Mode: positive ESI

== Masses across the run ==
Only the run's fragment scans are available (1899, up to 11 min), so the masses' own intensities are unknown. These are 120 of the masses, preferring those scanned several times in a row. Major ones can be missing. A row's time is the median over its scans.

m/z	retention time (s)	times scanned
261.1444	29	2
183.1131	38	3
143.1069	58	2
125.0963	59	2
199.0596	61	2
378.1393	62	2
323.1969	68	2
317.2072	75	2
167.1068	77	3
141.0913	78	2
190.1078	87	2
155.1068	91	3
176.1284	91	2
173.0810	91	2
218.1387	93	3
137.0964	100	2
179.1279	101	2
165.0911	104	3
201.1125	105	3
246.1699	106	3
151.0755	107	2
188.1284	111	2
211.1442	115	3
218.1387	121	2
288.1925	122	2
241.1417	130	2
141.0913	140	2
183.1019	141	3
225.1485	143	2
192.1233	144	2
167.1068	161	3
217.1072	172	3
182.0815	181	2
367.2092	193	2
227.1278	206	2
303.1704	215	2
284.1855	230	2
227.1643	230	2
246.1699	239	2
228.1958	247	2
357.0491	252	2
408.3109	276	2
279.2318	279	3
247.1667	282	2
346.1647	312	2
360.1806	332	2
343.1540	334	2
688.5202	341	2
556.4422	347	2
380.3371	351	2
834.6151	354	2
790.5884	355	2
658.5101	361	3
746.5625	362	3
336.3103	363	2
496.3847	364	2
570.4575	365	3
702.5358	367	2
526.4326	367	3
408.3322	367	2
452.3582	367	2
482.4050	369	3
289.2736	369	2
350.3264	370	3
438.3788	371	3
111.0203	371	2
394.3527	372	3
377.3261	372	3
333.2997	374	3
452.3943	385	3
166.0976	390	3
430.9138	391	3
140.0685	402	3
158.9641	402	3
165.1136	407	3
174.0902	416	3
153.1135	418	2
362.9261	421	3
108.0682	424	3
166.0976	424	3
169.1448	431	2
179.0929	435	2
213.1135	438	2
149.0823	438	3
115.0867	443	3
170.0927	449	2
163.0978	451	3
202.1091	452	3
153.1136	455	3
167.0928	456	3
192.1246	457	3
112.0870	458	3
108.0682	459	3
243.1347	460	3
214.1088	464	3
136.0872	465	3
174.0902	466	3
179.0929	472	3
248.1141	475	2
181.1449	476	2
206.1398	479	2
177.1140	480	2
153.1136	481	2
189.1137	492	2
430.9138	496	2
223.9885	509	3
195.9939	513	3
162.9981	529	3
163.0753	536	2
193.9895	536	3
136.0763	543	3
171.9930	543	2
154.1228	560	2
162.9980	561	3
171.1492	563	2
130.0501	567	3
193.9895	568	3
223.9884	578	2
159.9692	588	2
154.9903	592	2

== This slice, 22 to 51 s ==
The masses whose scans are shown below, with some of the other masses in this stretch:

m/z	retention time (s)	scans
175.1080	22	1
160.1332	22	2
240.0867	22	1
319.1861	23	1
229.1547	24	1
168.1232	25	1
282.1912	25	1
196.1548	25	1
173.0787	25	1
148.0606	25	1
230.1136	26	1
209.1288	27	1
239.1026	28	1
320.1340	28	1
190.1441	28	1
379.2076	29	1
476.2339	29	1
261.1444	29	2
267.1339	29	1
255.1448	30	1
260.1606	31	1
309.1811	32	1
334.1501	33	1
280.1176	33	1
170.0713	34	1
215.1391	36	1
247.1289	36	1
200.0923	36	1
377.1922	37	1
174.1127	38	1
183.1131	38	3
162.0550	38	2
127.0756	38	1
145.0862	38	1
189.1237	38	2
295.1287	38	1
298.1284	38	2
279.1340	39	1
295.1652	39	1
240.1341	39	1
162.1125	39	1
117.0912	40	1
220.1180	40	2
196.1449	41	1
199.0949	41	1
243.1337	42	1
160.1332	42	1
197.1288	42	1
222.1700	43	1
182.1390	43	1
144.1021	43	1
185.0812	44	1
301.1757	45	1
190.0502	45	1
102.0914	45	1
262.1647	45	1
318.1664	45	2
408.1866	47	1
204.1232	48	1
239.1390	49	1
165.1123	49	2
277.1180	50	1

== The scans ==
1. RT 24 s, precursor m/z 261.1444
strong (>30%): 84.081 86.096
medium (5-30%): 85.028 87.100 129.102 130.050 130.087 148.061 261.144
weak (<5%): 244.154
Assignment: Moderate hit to Leu-Glu, O=C(O)CCC(NC(=O)C(N)CC(C)C)C(=O)O; C11H20N2O5 as [M+H]+. The formula is firmer than the structure. Compound class: Organic acids and derivatives > Carboxylic acids and derivatives.
Peak formulas, by exact mass:
- 84.081 C5H10N+ (C6H11NO5 lost)
- 85.028 C4H5O2+ (C7H16N2O3 lost)
- 86.096 C5H12N+ (C6H9NO5 lost)
- 129.102 C6H13N2O+ (C5H8O4 lost)
- 130.050 C5H8NO3+ (C6H13NO2 lost)
- 130.087 C6H12NO2+ (C5H9NO3 lost)
- 148.061 C5H10NO4+ (C6H11NO lost)
- 261.144 C11H21N2O5+ (precursor)

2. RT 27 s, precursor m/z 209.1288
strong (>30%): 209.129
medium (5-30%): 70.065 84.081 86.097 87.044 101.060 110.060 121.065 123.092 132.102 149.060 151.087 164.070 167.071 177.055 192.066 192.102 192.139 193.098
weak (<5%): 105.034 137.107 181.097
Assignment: Best ion formula, uncertain: C11H17N2O2+. Estimated probability 0.59.
Peak formulas, by exact mass:
- 70.065 C4H8N+ (C7H9NO2 lost)
- 84.081 C5H10N+ (C6H7NO2 lost)
- 86.097 C5H12N+ (C6H5NO2 lost)
- 87.044 C4H7O2+ (C7H10N2 lost)
- 101.060 C5H9O2+ (C6H8N2 lost)
- 105.034 C7H5O+ (C4H12N2O lost)
- 110.060 C6H8NO+ (C5H9NO lost)
- 121.065 C8H9O+ (C3H8N2O lost)
- 123.092 C7H11N2+ (C4H6O2 lost)
- 132.102 C6H14NO2+ (C5H3N lost)
- 137.107 C8H13N2+ (C3H4O2 lost)
- 149.060 C9H9O2+ (C2H8N2 lost)
- 151.087 C8H11N2O+ (C3H6O lost)
- 164.070 C9H10NO2+ (C2H7N lost)
- 181.097 C9H13N2O2+ (C2H4 lost)
- 192.102 C11H14NO2+ (NH3 lost)
- 193.098 C10H13N2O2+ (CH4 lost)
- 209.129 C11H17N2O2+ (precursor)

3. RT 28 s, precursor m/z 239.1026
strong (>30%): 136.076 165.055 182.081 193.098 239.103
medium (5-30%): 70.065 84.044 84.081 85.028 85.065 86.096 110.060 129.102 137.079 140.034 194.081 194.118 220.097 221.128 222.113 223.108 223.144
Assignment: Tentative: Gly-Tyr (C11H14N2O4, [M+H]+), c1(CC(NC(=O)CN)C(=O)O)ccc(O)cc1, or a close isomer. Class: Organic acids and derivatives > Carboxylic acids and derivatives.
Peak formulas, by exact mass:
- 70.065 C4H8N+ (C7H7NO4 lost)
- 84.081 C5H10N+ (C6H5NO4 lost)
- 86.096 C5H12N+ (C6H3NO4 lost)
- 136.076 C8H10NO+ (C3H5NO3 lost)
- 140.034 C6H6NO3+ (C5H9NO lost)
- 165.055 C9H9O3+ (C2H6N2O lost)
- 182.081 C9H12NO3+ (C2H3NO lost)
- 193.098 C10H13N2O2+ (CH2O2 lost)
- 194.081 C10H12NO3+ (CH3NO lost)
- 239.103 C11H15N2O4+ (precursor)

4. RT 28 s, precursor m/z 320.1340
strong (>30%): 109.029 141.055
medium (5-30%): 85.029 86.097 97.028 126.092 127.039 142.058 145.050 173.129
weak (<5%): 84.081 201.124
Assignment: Likely formula C13H18O8 ([M+NH4]+, ion C13H22NO8+). Estimated probability 0.96. Class: Organooxygen compounds.
Chance of each structure for C13H18O8 [M+NH4]+:
- Methoxybenzenediol + O-Hex, COc1cc(O)ccc1OC1OC(CO)C(O)C(O)C1O: 0.26
- COc1cc(O)cc(OC2OC(CO)C(O)C(O)C2O)c1: 0.13
- Tachioside, COc1cc(OC2OC(CO)C(O)C(O)C2O)ccc1O: 0.12
- COc1ccc(O)c(OC2OC(CO)C(O)C(O)C2O)c1: 0.07
- COc1c(O)cccc1OC1OC(CO)C(O)C(O)C1O: 0.06
- other: 0.36
Peak formulas, by exact mass:
- 85.029 C4H5O2+
- 97.028 C5H5O2+
- 109.029 C6H5O2+
- 127.039 C6H7O3+ (C7H15NO5 lost)
- 141.055 C7H9O3+ (C6H13NO5 lost)
- 145.050 C6H9O4+ (C7H13NO4 lost)

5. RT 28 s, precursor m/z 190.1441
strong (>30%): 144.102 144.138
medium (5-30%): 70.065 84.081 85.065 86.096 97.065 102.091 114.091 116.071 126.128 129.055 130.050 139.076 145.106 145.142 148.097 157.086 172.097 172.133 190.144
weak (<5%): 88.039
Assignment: Likely formula C9H19NO3 ([M+H]+, ion C9H20NO3+). Estimated probability 0.99. Class: Carboxylic acids and derivatives.
Peak formulas, by exact mass:
- 70.065 C4H8N+ (C5H12O3 lost)
- 84.081 C5H10N+ (C4H10O3 lost)
- 85.065 C5H9O+ (C4H11NO2 lost)
- 86.096 C5H12N+ (C4H8O3 lost)
- 88.039 C3H6NO2+ (C6H14O lost)
- 97.065 C6H9O+
- 102.091 C5H12NO+ (C4H8O2 lost)
- 114.091 C6H12NO+ (C3H8O2 lost)
- 116.071 C5H10NO2+ (C4H10O lost)
- 126.128 C8H16N+ (CH2O2 + H2O lost)
- 144.102 C7H14NO2+ (C2H6O lost)
- 144.138 C8H18NO+ (CH2O2 lost)
- 148.097 C6H14NO3+ (C3H6 lost)
- 172.133 C9H18NO2+ (H2O lost)
- 190.144 C9H20NO3+ (precursor)

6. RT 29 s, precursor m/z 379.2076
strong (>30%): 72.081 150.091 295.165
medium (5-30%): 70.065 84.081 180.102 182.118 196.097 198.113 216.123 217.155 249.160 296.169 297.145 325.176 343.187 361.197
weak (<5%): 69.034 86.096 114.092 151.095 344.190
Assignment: Likely formula C16H30N2O8 ([M+H]+, ion C16H31N2O8+). Estimated probability 0.99. Class: Carboxylic acids and derivatives.
Chance of each structure for C16H30N2O8 [M+H]+:
- CC(C)C(NC(=O)C(NCC(=O)C(O)C(O)C(O)CO)C(C)C)C(=O)O (in silico): 0.12
- CC(C)C(NC(=O)C(NCC1(O)OC(CO)C(O)C1O)C(C)C)C(=O)O (in silico): 0.04
- other: 0.84
Peak formulas, by exact mass:
- 69.034 C4H5O+
- 70.065 C4H8N+
- 72.081 C4H10N+
- 84.081 C5H10N+
- 86.096 C5H12N+
- 114.092 C6H12NO+
- 150.091 C9H12NO+
- 180.102 C10H14NO2+
- 182.118 C10H16NO2+ (C6H15NO6 lost)
- 196.097 C10H14NO3+
- 198.113 C10H16NO3+ (C6H15NO5 lost)
- 216.123 C10H18NO4+ (C6H13NO4 lost)
- 217.155 C10H21N2O3+ (C6H10O5 lost)
- 249.160 C14H21N2O2+
- 295.165 C15H23N2O4+
- 297.145 C14H21N2O5+
- 325.176 C16H25N2O5+ (3 H2O lost)
- 343.187 C16H27N2O6+ (2 H2O lost)
- 361.197 C16H29N2O7+ (H2O lost)

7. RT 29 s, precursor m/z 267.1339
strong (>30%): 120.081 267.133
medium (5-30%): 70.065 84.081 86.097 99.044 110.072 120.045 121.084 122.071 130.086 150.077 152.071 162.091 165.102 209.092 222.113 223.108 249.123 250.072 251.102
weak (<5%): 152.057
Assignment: Likely formula C13H18N2O4 ([M+H]+, ion C13H19N2O4+). Estimated probability 0.94.
Peak formulas, by exact mass:
- 70.065 C4H8N+ (C9H11NO4 lost)
- 84.081 C5H10N+ (C8H9NO4 lost)
- 86.097 C5H12N+ (C8H7NO4 lost)
- 99.044 C5H7O2+ (C8H12N2O2 lost)
- 120.045 C7H6NO+ (C6H13NO3 lost)
- 120.081 C8H10N+ (C5H9NO4 lost)
- 130.086 C6H12NO2+ (C7H7NO2 lost)
- 152.071 C8H10NO2+ (C5H9NO2 lost)
- 162.091 C10H12NO+ (C3H7NO3 lost)
- 165.102 C9H13N2O+ (C4H6O3 lost)
- 209.092 C10H13N2O3+ (C3H6O lost)
- 222.113 C12H16NO3+ (CH3NO lost)
- 223.108 C11H15N2O3+ (C2H4O lost)
- 249.123 C13H17N2O3+ (H2O lost)
- 251.102 C12H15N2O4+ (CH4 lost)
- 267.133 C13H19N2O4+ (precursor)

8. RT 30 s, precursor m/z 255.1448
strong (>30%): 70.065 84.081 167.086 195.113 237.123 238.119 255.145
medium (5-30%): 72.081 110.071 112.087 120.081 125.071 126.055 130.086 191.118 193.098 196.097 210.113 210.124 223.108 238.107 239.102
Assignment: The ion is C11H19N4O3+. This scan alone may not settle the call. Estimated probability 0.93.
Peak formulas, by exact mass:
- 70.065 C4H8N+ (C7H11N3O3 lost)
- 72.081 C4H10N+ (C7H9N3O3 lost)
- 84.081 C5H10N+ (C6H9N3O3 lost)
- 110.071 C5H8N3+ (C6H11NO3 lost)
- 112.087 C5H10N3+ (C6H9NO3 lost)
- 120.081 C8H10N+ (C3H9N3O3 lost)
- 125.071 C6H9N2O+ (C5H10N2O2 lost)
- 126.055 C6H8NO2+ (C5H11N3O lost)
- 130.086 C6H12NO2+ (C5H7N3O lost)
- 193.098 C10H13N2O2+ (CH6N2O lost)
- 195.113 C10H15N2O2+ (CH4N2O lost)
- 196.097 C10H14NO3+ (CH5N3 lost)
- 210.124 C10H16N3O2+ (CH3NO lost)
- 238.119 C11H16N3O3+ (NH3 lost)
- 255.145 C11H19N4O3+ (precursor)

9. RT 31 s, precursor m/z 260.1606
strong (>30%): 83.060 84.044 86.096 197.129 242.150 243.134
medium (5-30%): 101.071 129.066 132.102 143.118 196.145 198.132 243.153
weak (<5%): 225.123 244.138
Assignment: Likely formula C11H21N3O4 ([M+H]+, ion C11H22N3O4+). Estimated probability 1.00. Class: Carboxylic acids and derivatives.
Chance of each structure for C11H21N3O4 [M+H]+:
- Gln-Ile, CCC(C)C(NC(=O)C(N)CCC(N)=O)C(=O)O: 0.10
- Gln-Leu, CC(C)CC(NC(=O)C(N)CCC(N)=O)C(=O)O: 0.06
- other: 0.84
Peak formulas, by exact mass:
- 83.060 C4H7N2+ (C7H15NO4 lost)
- 84.044 C4H6NO+ (C7H16N2O3 lost)
- 86.096 C5H12N+ (C6H10N2O4 lost)
- 101.071 C4H9N2O+ (C7H13NO3 lost)
- 129.066 C5H9N2O2+ (C6H13NO2 lost)
- 132.102 C6H14NO2+ (C5H8N2O2 lost)
- 143.118 C7H15N2O+ (C4H7NO3 lost)
- 196.145 C10H18N3O+ (CH2O2 + H2O lost)
- 197.129 C10H17N2O2+ (CH5NO2 lost)
- 225.123 C11H17N2O3+ (H2O + NH3 lost)
- 242.150 C11H20N3O3+ (H2O lost)
- 243.134 C11H19N2O4+ (NH3 lost)

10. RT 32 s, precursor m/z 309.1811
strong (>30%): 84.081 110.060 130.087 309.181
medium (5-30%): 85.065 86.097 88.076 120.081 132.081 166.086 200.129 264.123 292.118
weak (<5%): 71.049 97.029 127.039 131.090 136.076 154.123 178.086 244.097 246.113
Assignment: Best ion formula, uncertain: C16H25N2O4+. Estimated probability 0.81.
Peak formulas, by exact mass:
- 71.049 C4H7O+
- 84.081 C5H10N+
- 85.065 C5H9O+
- 86.097 C5H12N+
- 88.076 C4H10NO+
- 97.029 C5H5O2+
- 110.060 C6H8NO+ (C10H17NO3 lost)
- 120.081 C8H10N+ (C8H15NO4 lost)
- 127.039 C6H7O3+ (C10H18N2O lost)
- 130.087 C6H12NO2+ (C10H13NO2 lost)
- 132.081 C9H10N+ (C7H15NO4 lost)
- 136.076 C8H10NO+ (C8H15NO3 lost)
- 154.123 C9H16NO+ (C7H9NO3 lost)
- 166.086 C9H12NO2+ (C7H13NO2 lost)
- 178.086 C10H12NO2+ (C6H13NO2 lost)
- 200.129 C10H18NO3+ (C6H7NO lost)
- 246.113 C14H16NO3+
- 264.123 C14H18NO4+ (C2H7N lost)
- 309.181 C16H25N2O4+ (precursor)

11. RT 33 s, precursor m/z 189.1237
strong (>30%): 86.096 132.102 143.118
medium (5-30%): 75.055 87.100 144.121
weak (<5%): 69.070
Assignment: Likely formula C8H16N2O3 ([M+H]+, ion C8H17N2O3+). Estimated probability 0.97. Class: Carboxylic acids and derivatives.
Chance of each structure for C8H16N2O3 [M+H]+:
- Gly-Ile, CCC(C)C(NC(=O)CN)C(=O)O: 0.15
- Gly-Leu, CC(C)CC(NC(=O)CN)C(=O)O: 0.12
- other: 0.73
Peak formulas, by exact mass:
- 69.070 C5H9+ (C3H8N2O3 lost)
- 75.055 C2H7N2O+ (C6H10O2 lost)
- 86.096 C5H12N+ (C3H5NO3 lost)
- 132.102 C6H14NO2+ (C2H3NO lost)
- 143.118 C7H15N2O+ (CH2O2 lost)

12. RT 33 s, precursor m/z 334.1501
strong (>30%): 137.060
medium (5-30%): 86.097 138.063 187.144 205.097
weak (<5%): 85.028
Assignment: Likely 2-Hydroxy-4-(2-hydroxyethyl)phenyl-beta-D-glucopyranoside, OCCc1ccc(OC2OC(CO)C(O)C(O)C2O)c(O)c1 or a close isomer (C14H20O8, [M+NH4]+). Estimated probability 0.71. Class: Organooxygen compounds.
Chance of each structure for C14H20O8 [M+NH4]+:
- 2-Hydroxy-4-(2-hydroxyethyl)phenyl-beta-D-glucopyranoside, OCCc1ccc(OC2OC(CO)C(O)C(O)C2O)c(O)c1: 0.10
- Hydroxytyrosol 1-O-glucoside, OCC1OC(OCCc2ccc(O)c(O)c2)C(O)C(O)C1O: 0.08
- Cimidahurinine, OCCc1ccc(O)c(OC2OC(CO)C(O)C(O)C2O)c1: 0.05
- other: 0.77
Peak formulas, by exact mass:
- 85.028 C4H5O2+
- 137.060 C8H9O2+ (C6H15NO6 lost)

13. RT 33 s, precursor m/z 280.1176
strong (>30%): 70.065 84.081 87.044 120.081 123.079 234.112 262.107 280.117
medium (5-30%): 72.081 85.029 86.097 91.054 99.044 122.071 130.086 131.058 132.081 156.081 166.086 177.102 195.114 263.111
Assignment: The ion is C14H18NO5+. Estimated probability 0.99. Class: Carboxylic acids and derivatives.
Peak formulas, by exact mass:
- 70.065 C4H8N+
- 72.081 C4H10N+
- 84.081 C5H10N+ (C9H8O5 lost)
- 85.029 C4H5O2+ (C10H13NO3 lost)
- 86.097 C5H12N+ (C9H6O5 lost)
- 87.044 C4H7O2+ (C10H11NO3 lost)
- 91.054 C7H7+ (C7H11NO5 lost)
- 99.044 C5H7O2+ (C9H11NO3 lost)
- 120.081 C8H10N+ (C6H8O5 lost)
- 130.086 C6H12NO2+ (C8H6O3 lost)
- 132.081 C9H10N+ (C5H8O5 lost)
- 156.081 C11H10N+ (C3H8O5 lost)
- 166.086 C9H12NO2+ (C5H6O3 lost)
- 234.112 C13H16NO3+ (CH2O2 lost)
- 262.107 C14H16NO4+ (H2O lost)
- 280.117 C14H18NO5+ (precursor)

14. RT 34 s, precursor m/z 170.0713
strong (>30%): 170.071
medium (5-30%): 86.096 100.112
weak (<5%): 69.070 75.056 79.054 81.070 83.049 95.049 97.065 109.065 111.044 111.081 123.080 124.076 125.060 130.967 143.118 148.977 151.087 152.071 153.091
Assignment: Small ions: 109.065 C7H9O+, 95.049 C6H7O+, 81.070 C6H9+, 79.054 C6H7+, 75.056 C2H7N2O+.

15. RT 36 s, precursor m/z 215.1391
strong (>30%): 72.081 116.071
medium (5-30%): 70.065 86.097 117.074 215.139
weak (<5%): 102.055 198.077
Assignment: [M+H]+ of Valylproline (C10H18N2O3); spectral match. CC(C)C(N)C(=O)N1CCCC1C(=O)O. Compound class: Organic acids and derivatives / Carboxylic acids and derivatives.
Peak formulas, by exact mass:
- 70.065 C4H8N+ pyrrolinium (proline/pyrrolidine immonium)
- 72.081 C4H10N+ valine immonium
- 86.097 C5H12N+ (C5H7NO3 lost)
- 116.071 C5H10NO2+ (C5H9NO lost)
- 215.139 C10H19N2O3+ (precursor)

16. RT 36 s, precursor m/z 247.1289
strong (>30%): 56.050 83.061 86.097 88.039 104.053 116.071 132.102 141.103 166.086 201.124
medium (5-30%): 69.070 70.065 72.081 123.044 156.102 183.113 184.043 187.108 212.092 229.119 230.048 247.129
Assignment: The ion is C10H19N2O5+. Estimated probability 1.00. Class: Carboxylic acids and derivatives.
Peak formulas, by exact mass:
- 56.050 C3H6N+ (C7H13NO5 lost)
- 69.070 C5H9+ (C5H10N2O5 lost)
- 70.065 C4H8N+ (C6H11NO5 lost)
- 72.081 C4H10N+ (C6H9NO5 lost)
- 83.061 C4H7N2+ (C6H12O5 lost)
- 86.097 C5H12N+ (C5H7NO5 lost)
- 88.039 C3H6NO2+ (C7H13NO3 lost)
- 116.071 C5H10NO2+ (C5H9NO3 lost)
- 123.044 C7H7O2+
- 132.102 C6H14NO2+ (C4H5NO3 lost)
- 141.103 C7H13N2O+ (C3H6O4 lost)
- 156.102 C8H14NO2+ (C2H5NO3 lost)
- 166.086 C9H12NO2+
- 183.113 C9H15N2O2+ (CH2O2 + H2O lost)
- 187.108 C8H15N2O3+ (C2H4O2 lost)
- 201.124 C9H17N2O3+ (CH2O2 lost)
- 212.092 C10H14NO4+ (H2O + NH3 lost)
- 229.119 C10H17N2O4+ (H2O lost)
- 247.129 C10H19N2O5+ (precursor)

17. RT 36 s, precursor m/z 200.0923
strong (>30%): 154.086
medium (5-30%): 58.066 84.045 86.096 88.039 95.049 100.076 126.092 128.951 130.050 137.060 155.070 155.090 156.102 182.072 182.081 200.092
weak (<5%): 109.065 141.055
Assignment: The ion is C9H14NO4+. Estimated probability 0.99.
Peak formulas, by exact mass:
- 58.066 C3H8N+ (C6H6O4 lost)
- 84.045 C4H6NO+ (C5H8O3 lost)
- 86.096 C5H12N+ (C4H2O4 lost)
- 88.039 C3H6NO2+ (C6H8O2 lost)
- 95.049 C6H7O+ (C3H7NO3 lost)
- 100.076 C5H10NO+ (C4H4O3 lost)
- 109.065 C7H9O+ (C2H5NO3 lost)
- 126.092 C7H12NO+ (C2H2O3 lost)
- 130.050 C5H8NO3+ (C4H6O lost)
- 137.060 C8H9O2+ (CH5NO2 lost)
- 141.055 C7H9O3+ (C2H5NO lost)
- 154.086 C8H12NO2+ (CH2O2 lost)
- 155.070 C8H11O3+ (CH3NO lost)
- 156.102 C8H14NO2+ (CO2 lost)
- 182.081 C9H12NO3+ (H2O lost)
- 200.092 C9H14NO4+ (precursor)

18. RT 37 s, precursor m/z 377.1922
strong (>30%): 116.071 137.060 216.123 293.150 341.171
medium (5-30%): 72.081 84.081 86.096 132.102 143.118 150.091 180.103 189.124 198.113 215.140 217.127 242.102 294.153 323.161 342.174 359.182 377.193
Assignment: Likely formula C16H28N2O8 ([M+H]+, ion C16H29N2O8+). Estimated probability 0.88. Class: Carboxylic acids and derivatives.
Chance of each structure for C16H28N2O8 [M+H]+:
- CC(C)C(NCC(=O)C(O)C(O)C(O)CO)C(=O)N1CCCC1C(=O)O (in silico): 0.09
- CC(C)C(NCC1(O)OC(CO)C(O)C1O)C(=O)N1CCCC1C(=O)O (in silico): 0.05
- other: 0.86
Peak formulas, by exact mass:
- 72.081 C4H10N+
- 84.081 C5H10N+
- 86.096 C5H12N+
- 116.071 C5H10NO2+
- 132.102 C6H14NO2+
- 137.060 C8H9O2+
- 143.118 C7H15N2O+
- 150.091 C9H12NO+
- 180.103 C10H14NO2+ (C6H15NO6 lost)
- 189.124 C8H17N2O3+ (C8H12O5 lost)
- 198.113 C10H16NO3+ (C6H13NO5 lost)
- 215.140 C10H19N2O3+ (C6H10O5 lost)
- 216.123 C10H18NO4+ (C6H11NO4 lost)
- 242.102 C11H16NO5+ (C5H13NO3 lost)
- 293.150 C15H21N2O4+
- 323.161 C16H23N2O5+ (3 H2O lost)
- 341.171 C16H25N2O6+ (2 H2O lost)
- 359.182 C16H27N2O7+ (H2O lost)
- 377.193 C16H29N2O8+ (precursor)

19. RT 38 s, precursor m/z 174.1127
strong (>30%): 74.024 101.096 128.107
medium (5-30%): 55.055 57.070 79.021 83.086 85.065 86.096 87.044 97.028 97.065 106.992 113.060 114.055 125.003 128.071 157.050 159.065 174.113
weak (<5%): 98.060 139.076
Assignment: Likely formula C8H15NO3 ([M+H]+, ion C8H16NO3+). Estimated probability 0.98. Class: Carboxylic acids and derivatives.
Chance of each structure for C8H15NO3 [M+H]+:
- 2-amino-4-oxooctanoic acid, CCCCC(=O)CC(N)C(=O)O: 0.13
- CC(C)CC(=O)CC(N)C(=O)O (in silico): 0.05
- other: 0.82
Peak formulas, by exact mass:
- 55.055 C4H7+ (C4H9NO3 lost)
- 57.070 C4H9+ (C4H7NO3 lost)
- 74.024 C2H4NO2+ (C6H12O lost)
- 83.086 C6H11+ (C2H5NO3 lost)
- 85.065 C5H9O+ (C3H7NO2 lost)
- 86.096 C5H12N+ (C3H4O3 lost)
- 87.044 C4H7O2+ (C4H9NO lost)
- 97.028 C5H5O2+
- 97.065 C6H9O+ (C2H7NO2 lost)
- 98.060 C5H8NO+ (C3H8O2 lost)
- 101.096 C6H13O+ (C2H3NO2 lost)
- 113.060 C6H9O2+ (C2H7NO lost)
- 114.055 C5H8NO2+ (C3H8O lost)
- 128.071 C6H10NO2+ (C2H6O lost)
- 128.107 C7H14NO+ (CH2O2 lost)
- 139.076 C8H11O2+ (H2O + NH3 lost)
- 174.113 C8H16NO3+ (precursor)

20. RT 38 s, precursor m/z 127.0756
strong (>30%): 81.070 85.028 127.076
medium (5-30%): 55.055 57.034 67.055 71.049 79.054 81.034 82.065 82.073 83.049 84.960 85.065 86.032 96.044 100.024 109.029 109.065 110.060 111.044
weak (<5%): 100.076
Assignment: The ion is C7H11O2+. Estimated probability 1.00.
Peak formulas, by exact mass:
- 55.055 C4H7+ (C3H4O2 lost)
- 57.034 C3H5O+ (C4H6O lost)
- 67.055 C5H7+ (C2H4O2 lost)
- 71.049 C4H7O+ (C3H4O lost)
- 79.054 C6H7+ (CH4O2 lost)
- 81.034 C5H5O+ (C2H6O lost)
- 81.070 C6H9+ (CH2O2 lost)
- 83.049 C5H7O+ (C2H4O lost)
- 85.028 C4H5O2+ (C3H6 lost)
- 85.065 C5H9O+ (C2H2O lost)
- 109.065 C7H9O+ (H2O lost)
- 111.044 C6H7O2+ (CH4 lost)
- 127.076 C7H11O2+ (precursor)

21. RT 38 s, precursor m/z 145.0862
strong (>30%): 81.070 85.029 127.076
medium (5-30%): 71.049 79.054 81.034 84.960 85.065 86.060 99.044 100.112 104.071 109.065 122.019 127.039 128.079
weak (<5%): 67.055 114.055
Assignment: Likely formula C7H12O3 ([M+H]+, ion C7H13O3+). Estimated probability 0.96.
Chance of each structure for C7H12O3 [M+H]+:
- 3-(oxolan-2-yl)propanoic acid, O=C(O)CCC1CCCO1: 0.06
- 5-(2-hydroxypropyl)oxolan-2-one, CC(O)CC1CCC(=O)O1: 0.04
- other: 0.90
Peak formulas, by exact mass:
- 67.055 C5H7+ (C2H6O3 lost)
- 71.049 C4H7O+ (C3H6O2 lost)
- 79.054 C6H7+
- 81.034 C5H5O+
- 81.070 C6H9+ (CH2O2 + H2O lost)
- 85.029 C4H5O2+ (C3H8O lost)
- 85.065 C5H9O+ (C2H4O2 lost)
- 99.044 C5H7O2+ (C2H6O lost)
- 109.065 C7H9O+ (2 H2O lost)
- 127.076 C7H11O2+ (H2O lost)

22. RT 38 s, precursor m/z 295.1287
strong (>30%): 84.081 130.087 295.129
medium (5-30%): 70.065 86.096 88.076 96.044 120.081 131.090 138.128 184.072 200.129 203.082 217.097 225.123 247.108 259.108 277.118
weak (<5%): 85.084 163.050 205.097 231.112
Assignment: Likely formula C14H18N2O5 ([M+H]+, ion C14H19N2O5+). Estimated probability 0.84.
Chance of each structure for C14H18N2O5 [M+H]+:
- Chicamycin A, COc1cc2c(cc1O)NC(OC)C1CC(O)CN1C2=O: 0.05
- Glutamylphenylalanine, NC(CCC(=O)NC(Cc1ccccc1)C(=O)O)C(=O)O: 0.04
- Aspartame, COC(=O)C(Cc1ccccc1)NC(=O)C(N)CC(=O)O: 0.04
- other: 0.87
Peak formulas, by exact mass:
- 70.065 C4H8N+
- 84.081 C5H10N+
- 86.096 C5H12N+
- 88.076 C4H10NO+
- 96.044 C5H6NO+ (C9H13NO4 lost)
- 120.081 C8H10N+ (C6H9NO5 lost)
- 130.087 C6H12NO2+ (C8H7NO3 lost)
- 138.128 C9H16N+ (C5H3NO5 lost)
- 163.050 C8H7N2O2+ (C6H12O3 lost)
- 203.082 C11H11N2O2+ (C3H8O3 lost)
- 205.097 C11H13N2O2+ (C3H6O3 lost)
- 217.097 C12H13N2O2+ (C2H6O3 lost)
- 225.123 C11H17N2O3+ (C3H2O2 lost)
- 231.112 C13H15N2O2+ (CH2O2 + H2O lost)
- 247.108 C13H15N2O3+ (CH4O2 lost)
- 259.108 C14H15N2O3+ (2 H2O lost)
- 277.118 C14H17N2O4+ (H2O lost)
- 295.129 C14H19N2O5+ (precursor)

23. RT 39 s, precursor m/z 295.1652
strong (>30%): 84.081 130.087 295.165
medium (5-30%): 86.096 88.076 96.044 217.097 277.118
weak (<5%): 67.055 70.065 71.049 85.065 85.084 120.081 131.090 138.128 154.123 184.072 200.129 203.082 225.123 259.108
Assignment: The ion is C15H23N2O4+. Estimated probability 0.92. Class: Carboxylic acids and derivatives.
Peak formulas, by exact mass:
- 67.055 C5H7+
- 70.065 C4H8N+
- 71.049 C4H7O+
- 84.081 C5H10N+
- 85.065 C5H9O+
- 86.096 C5H12N+
- 88.076 C4H10NO+
- 96.044 C5H6NO+ (C10H17NO3 lost)
- 120.081 C8H10N+ (C7H13NO4 lost)
- 130.087 C6H12NO2+ (C9H11NO2 lost)
- 138.128 C9H16N+ (C6H7NO4 lost)
- 154.123 C9H16NO+ (C6H7NO3 lost)
- 200.129 C10H18NO3+ (C5H5NO lost)
- 217.097 C12H13N2O2+
- 225.123 C11H17N2O3+ (C4H6O lost)
- 295.165 C15H23N2O4+ (precursor)

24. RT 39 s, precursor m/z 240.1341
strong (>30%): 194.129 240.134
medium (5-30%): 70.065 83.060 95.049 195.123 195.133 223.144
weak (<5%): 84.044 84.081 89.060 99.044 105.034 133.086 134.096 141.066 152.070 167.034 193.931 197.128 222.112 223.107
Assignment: Likely formula C11H17N3O3 ([M+H]+, ion C11H18N3O3+). Estimated probability 0.83. Class: Carboxylic acids and derivatives.
Peak formulas, by exact mass:
- 70.065 C4H8N+ (C7H10N2O3 lost)
- 83.060 C4H7N2+ (C7H11NO3 lost)
- 84.044 C4H6NO+ (C7H12N2O2 lost)
- 84.081 C5H10N+ (C6H8N2O3 lost)
- 95.049 C6H7O+ (C5H11N3O2 lost)
- 99.044 C5H7O2+ (C6H11N3O lost)
- 105.034 C7H5O+ (C4H13N3O2 lost)
- 134.096 C9H12N+ (C2H6N2O3 lost)
- 141.066 C6H9N2O2+ (C5H9NO lost)
- 152.070 C8H10NO2+ (C3H8N2O lost)
- 194.129 C10H16N3O+ (CH2O2 lost)
- 197.128 C10H17N2O2+ (HNCO lost)
- 223.107 C11H15N2O3+ (NH3 lost)
- 240.134 C11H18N3O3+ (precursor)

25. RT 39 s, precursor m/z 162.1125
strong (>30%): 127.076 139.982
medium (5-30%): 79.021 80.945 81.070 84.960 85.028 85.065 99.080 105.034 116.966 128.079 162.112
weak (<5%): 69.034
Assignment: Elutes with scan 21, and the two masses fit one molecule, C7H12O3, as [M+H]+ there and [M+NH4]+ here. The ion is then C7H16NO3+.
Peak formulas, by exact mass:
- 69.034 C4H5O+
- 81.070 C6H9+
- 85.028 C4H5O2+
- 85.065 C5H9O+ (C2H7NO2 lost)
- 99.080 C6H11O+ (CH5NO2 lost)
- 127.076 C7H11O2+ (H2O + NH3 lost)
- 162.112 C7H16NO3+ (precursor)

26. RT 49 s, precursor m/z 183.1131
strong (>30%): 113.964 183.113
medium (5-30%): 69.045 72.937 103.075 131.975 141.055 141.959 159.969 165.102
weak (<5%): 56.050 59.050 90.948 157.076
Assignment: Likely inorganic or metal-containing ion. Estimated probability 0.80.

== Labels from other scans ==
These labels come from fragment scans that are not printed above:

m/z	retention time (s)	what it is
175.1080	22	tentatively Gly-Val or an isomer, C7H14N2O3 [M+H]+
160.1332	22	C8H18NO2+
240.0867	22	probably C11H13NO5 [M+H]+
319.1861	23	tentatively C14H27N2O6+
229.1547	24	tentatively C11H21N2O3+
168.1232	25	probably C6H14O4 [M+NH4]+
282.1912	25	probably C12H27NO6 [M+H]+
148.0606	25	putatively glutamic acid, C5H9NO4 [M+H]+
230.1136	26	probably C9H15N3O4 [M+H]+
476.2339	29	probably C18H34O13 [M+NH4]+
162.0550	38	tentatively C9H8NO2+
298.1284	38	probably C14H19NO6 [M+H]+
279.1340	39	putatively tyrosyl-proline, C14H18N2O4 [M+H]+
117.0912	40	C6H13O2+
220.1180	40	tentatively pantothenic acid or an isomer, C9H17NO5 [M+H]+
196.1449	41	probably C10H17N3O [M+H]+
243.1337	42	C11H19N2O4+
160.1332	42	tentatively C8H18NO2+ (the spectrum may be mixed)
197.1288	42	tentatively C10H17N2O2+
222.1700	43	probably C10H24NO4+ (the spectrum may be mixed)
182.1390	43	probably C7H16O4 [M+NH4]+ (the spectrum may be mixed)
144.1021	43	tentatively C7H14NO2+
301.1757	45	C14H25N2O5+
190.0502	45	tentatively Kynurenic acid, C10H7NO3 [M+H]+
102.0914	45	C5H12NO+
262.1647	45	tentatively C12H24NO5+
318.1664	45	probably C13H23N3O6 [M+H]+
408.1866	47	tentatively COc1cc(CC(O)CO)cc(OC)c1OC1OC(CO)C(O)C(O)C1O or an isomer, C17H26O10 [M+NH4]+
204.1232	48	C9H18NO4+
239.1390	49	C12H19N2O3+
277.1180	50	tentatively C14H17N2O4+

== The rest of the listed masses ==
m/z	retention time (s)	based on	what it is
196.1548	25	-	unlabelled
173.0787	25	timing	probably [M+Na]+ of the molecule that gives 168.1232 (C6H14O4)
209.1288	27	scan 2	tentatively C11H17N2O2+
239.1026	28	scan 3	tentatively Gly-Tyr or an isomer, C11H14N2O4 [M+H]+
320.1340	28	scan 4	probably C13H18O8 [M+NH4]+
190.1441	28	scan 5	probably C9H19NO3 [M+H]+
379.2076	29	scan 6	probably C16H30N2O8 [M+H]+
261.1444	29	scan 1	tentatively Leu-Glu or an isomer, C11H20N2O5 [M+H]+
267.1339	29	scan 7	probably C13H18N2O4 [M+H]+
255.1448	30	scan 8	probably C11H19N4O3+
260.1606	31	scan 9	probably C11H21N3O4 [M+H]+
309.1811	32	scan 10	tentatively C16H25N2O4+
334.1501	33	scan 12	likely 2-Hydroxy-4-(2-hydroxyethyl)phenyl-beta-D-glucopyranoside or an isomer, C14H20O8 [M+NH4]+
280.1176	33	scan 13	C14H18NO5+
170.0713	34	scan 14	unlabelled
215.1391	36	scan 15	putatively Valylproline, C10H18N2O3 [M+H]+
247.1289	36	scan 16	C10H19N2O5+
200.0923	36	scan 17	C9H14NO4+
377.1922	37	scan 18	probably C16H28N2O8 [M+H]+
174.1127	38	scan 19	probably C8H15NO3 [M+H]+
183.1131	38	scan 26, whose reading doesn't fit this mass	unlabelled
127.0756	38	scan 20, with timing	probably [M+H-H2O]+ of the molecule that gives 145.0862 (C7H12O3)
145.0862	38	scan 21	probably C7H12O3 [M+H]+
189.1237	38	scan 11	probably C8H16N2O3 [M+H]+
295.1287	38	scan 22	probably C14H18N2O5 [M+H]+
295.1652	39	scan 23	C15H23N2O4+
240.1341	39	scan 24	probably C11H17N3O3 [M+H]+
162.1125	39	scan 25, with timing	probably [M+NH4]+ of the molecule that gives 145.0862 (C7H12O3)
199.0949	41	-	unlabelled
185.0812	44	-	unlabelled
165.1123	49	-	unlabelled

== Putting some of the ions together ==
- At 25 s, 2 masses probably come from one molecule, C6H14O4: 168.1232 [M+NH4]+ and 173.0787 [M+Na]+.
- At 38 s, 3 masses probably come from one molecule, C7H12O3: 145.0862 [M+H]+, 162.1125 [M+NH4]+ and 127.0756 [M+H-H2O]+.